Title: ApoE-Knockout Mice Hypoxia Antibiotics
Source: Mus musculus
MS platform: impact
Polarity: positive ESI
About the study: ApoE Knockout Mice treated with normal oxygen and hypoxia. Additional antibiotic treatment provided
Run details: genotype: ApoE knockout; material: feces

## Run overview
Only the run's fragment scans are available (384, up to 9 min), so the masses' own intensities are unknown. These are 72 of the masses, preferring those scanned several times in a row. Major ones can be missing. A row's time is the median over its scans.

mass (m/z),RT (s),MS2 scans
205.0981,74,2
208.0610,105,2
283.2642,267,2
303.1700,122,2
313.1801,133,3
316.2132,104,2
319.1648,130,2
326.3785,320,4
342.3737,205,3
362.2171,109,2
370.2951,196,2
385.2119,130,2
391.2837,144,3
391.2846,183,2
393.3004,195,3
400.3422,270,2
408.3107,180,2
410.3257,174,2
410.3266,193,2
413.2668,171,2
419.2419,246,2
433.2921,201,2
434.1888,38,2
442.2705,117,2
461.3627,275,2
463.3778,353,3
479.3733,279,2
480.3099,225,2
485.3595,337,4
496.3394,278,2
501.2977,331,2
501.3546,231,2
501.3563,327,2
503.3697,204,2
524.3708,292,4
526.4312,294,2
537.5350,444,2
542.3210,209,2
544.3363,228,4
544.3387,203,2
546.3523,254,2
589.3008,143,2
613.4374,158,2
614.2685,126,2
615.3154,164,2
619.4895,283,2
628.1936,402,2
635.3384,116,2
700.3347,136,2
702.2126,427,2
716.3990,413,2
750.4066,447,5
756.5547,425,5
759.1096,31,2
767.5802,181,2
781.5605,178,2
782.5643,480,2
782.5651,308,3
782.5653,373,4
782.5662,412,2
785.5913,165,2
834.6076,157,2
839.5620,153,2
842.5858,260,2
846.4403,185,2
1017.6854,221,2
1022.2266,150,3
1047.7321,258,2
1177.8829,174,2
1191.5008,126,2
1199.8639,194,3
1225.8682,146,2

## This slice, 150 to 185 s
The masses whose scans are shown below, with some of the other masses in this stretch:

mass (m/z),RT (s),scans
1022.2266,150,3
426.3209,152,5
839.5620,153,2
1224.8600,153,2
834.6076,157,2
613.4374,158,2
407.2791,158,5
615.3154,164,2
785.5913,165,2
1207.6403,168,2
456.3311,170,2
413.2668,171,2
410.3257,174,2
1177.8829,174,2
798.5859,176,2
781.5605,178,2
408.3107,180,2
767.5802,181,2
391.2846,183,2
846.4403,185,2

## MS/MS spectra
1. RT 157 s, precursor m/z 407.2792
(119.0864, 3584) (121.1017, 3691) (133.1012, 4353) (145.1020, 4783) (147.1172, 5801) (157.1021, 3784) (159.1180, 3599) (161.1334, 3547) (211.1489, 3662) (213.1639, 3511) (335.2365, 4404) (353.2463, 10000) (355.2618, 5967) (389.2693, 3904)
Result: Ion formula C24H39O5+; adduct and structure open.
Peaks:
119.0864 C9H11+
121.1017 C9H13+
133.1012 C10H13+
145.1020 C11H13+
147.1172 C11H15+
157.1021 C12H13+
159.1180 C12H15+
161.1334 C12H17+
211.1489 C16H19+
213.1639 C16H21+
335.2365 C24H31O+
353.2463 C24H33O2+
389.2693 C24H37O4+

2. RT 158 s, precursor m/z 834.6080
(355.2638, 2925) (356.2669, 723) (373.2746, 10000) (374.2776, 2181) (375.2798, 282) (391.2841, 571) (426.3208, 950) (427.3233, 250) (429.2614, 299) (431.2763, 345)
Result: Ion formula C48H84NO10+; adduct and structure open.
Peaks:
355.2638 C24H35O2+
373.2746 C24H37O3+
391.2841 C24H39O4+
426.3208 C24H44NO5+

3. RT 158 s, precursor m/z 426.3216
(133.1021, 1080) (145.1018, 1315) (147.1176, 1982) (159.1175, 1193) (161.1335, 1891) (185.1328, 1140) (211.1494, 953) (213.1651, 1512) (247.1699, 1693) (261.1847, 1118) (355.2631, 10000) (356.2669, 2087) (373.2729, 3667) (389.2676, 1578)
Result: [M+NH4]+ of C24H40O5. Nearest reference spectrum cholic acid, CC(CCC(=O)O)C1CCC2C3C(O)CC4CC(O)CCC4(C)C3CC(O)C12C; the fit is partial, so an isomer is as likely.
Peaks:
133.1021 C10H13+
145.1018 C11H13+
147.1176 C11H15+
159.1175 C12H15+
161.1335 C12H17+
185.1328 C14H17+
211.1494 C16H19+
213.1651 C16H21+
355.2631 C24H35O2+
373.2729 C24H37O3+

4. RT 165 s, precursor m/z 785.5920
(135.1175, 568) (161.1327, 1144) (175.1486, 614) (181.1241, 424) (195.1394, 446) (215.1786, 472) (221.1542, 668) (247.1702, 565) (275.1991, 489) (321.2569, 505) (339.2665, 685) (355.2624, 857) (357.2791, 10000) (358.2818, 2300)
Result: Ion formula C48H81O8+; adduct and structure open.
Peaks:
135.1175 C10H15+
161.1327 C12H17+
175.1486 C13H19+
195.1394 C12H19O2+
215.1786 C16H23+
221.1542 C14H21O2+
247.1702 C16H23O2+
275.1991 C18H27O2+
321.2569 C24H33+
339.2665 C24H35O+
355.2624 C24H35O2+
357.2791 C24H37O2+

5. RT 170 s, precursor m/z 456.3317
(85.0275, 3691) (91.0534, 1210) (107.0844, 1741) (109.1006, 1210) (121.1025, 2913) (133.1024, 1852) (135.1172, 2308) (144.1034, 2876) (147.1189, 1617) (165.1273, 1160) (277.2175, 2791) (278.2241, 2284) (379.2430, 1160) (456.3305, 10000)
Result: CAR 18:2;O2, C25H45NO6, [M+H]+; acylcarnitine by its class-specific fragments.
Peaks:
85.0275 C4H5O2+
91.0534 C7H7+
109.1006 C8H13+
121.1025 C9H13+
133.1024 C10H13+
135.1172 C10H15+
165.1273 C11H17O+
277.2175 C18H29O2+
278.2241 C18H30O2+•
456.3305 C25H46NO6+ precursor

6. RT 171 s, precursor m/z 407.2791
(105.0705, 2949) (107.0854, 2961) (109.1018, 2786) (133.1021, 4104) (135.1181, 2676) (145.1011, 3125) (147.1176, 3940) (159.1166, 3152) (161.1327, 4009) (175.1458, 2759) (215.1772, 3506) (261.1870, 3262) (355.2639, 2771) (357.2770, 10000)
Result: Level 3: related to the [M+H-H2O]+ ion of a known compound, CC(CCC(=O)O)C1CCC2C3CCC4C(O)C(O)CCC4(C)C3CCC12C, with +O2 (+31.9898 Da). That gives C24H39O5+. Most simply two more oxygens, position undetermined. The formula is firmer than the structure.
Peaks:
105.0705 C8H9+
107.0854 C8H11+
109.1018 C8H13+
133.1021 C10H13+
135.1181 C10H15+
145.1011 C11H13+
147.1176 C11H15+
159.1166 C12H15+
161.1327 C12H17+
261.1870 C17H25O2+

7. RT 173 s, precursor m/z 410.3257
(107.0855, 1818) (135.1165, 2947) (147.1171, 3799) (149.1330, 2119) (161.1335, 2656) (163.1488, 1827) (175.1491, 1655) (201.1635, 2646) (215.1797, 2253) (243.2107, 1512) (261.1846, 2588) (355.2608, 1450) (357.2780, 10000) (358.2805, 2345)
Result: Formula C24H40O4, ion [M+NH4]+. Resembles Deoxycholic acid (CC(CCC(=O)O)C1CCC2C3CCC4CC(O)CCC4(C)C3CC(O)C12C) but not peak for peak; possibly an isomer.
Peaks:
107.0855 C8H11+
135.1165 C10H15+
147.1171 C11H15+
149.1330 C11H17+
161.1335 C12H17+
163.1488 C12H19+
175.1491 C13H19+
201.1635 C15H21+
215.1797 C16H23+
357.2780 C24H37O2+

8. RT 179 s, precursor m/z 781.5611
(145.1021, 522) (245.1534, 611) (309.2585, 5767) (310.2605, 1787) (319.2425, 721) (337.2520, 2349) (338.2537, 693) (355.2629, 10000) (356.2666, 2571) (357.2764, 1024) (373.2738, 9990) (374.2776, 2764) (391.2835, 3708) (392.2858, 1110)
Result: Ion formula C48H77O8+; adduct and structure open. Likely class: Steroids and steroid derivatives.
Peaks:
145.1021 C11H13+
245.1534 C16H21O2+
309.2585 C23H33+
319.2425 C24H31+
337.2520 C24H33O+
355.2629 C24H35O2+
373.2738 C24H37O3+
391.2835 C24H39O4+

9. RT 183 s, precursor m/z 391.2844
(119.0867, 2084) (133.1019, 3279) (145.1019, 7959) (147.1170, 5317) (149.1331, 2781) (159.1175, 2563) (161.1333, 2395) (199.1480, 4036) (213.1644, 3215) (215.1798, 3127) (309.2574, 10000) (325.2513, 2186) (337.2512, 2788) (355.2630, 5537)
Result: [M+H]+ of 12-Ketolithocholic acid (C24H38O4); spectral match. C(CC(=O)O)C(C)C1CCC2C3CCC4CC(O)CCC4(C)C3CC(=O)C12C Stereochemistry is not determined.
Peaks:
119.0867 C9H11+
133.1019 C10H13+
145.1019 C11H13+
147.1170 C11H15+
149.1331 C11H17+
159.1175 C12H15+
161.1333 C12H17+
199.1480 C15H19+
213.1644 C16H21+
215.1798 C16H23+
309.2574 C23H33+
337.2512 C24H33O+
355.2630 C24H35O2+

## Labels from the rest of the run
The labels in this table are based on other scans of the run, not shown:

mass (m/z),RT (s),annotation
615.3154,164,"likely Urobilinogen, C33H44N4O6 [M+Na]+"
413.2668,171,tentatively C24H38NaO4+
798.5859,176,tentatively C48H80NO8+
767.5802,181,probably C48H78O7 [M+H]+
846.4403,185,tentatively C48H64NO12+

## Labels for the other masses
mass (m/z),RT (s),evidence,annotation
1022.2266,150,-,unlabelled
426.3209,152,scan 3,"tentatively cholic acid or an isomer, C24H40O5 [M+NH4]+"
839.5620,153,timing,probably [2M+Na]+ of the molecule that gives 426.3209 (tentatively cholic acid or an isomer)
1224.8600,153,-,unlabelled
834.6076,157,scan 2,C48H84NO10+
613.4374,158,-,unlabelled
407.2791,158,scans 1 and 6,C24H39O5+
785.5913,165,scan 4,C48H81O8+
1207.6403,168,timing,probably [2M+Na]+ of the molecule that gives 615.3154 (likely Urobilinogen)
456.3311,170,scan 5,"CAR 18:2;O2, C25H45NO6 [M+H]+"
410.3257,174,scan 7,"tentatively Deoxycholic acid or an isomer, C24H40O4 [M+NH4]+"
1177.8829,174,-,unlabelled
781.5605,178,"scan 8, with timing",probably [2M+H]+ of the molecule that gives 391.2846 (putatively 12-Ketolithocholic acid)
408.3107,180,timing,probably [M+NH4]+ of the molecule that gives 391.2846 (putatively 12-Ketolithocholic acid)
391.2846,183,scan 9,"putatively 12-Ketolithocholic acid, C24H38O4 [M+H]+"

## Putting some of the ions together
- At 152 s, 2 masses probably come from one molecule, tentatively cholic acid or an isomer (C24H40O5): 426.3209 [M+NH4]+ and 839.5620 [2M+Na]+.
- At 164 s, 2 masses probably come from one molecule, likely Urobilinogen (C33H44N4O6): 615.3154 [M+Na]+ and 1207.6403 [2M+Na]+.
- At 183 s, 3 masses probably come from one molecule, putatively 12-Ketolithocholic acid (C24H38O4): 391.2846 [M+H]+, 408.3107 [M+NH4]+ and 781.5605 [2M+H]+.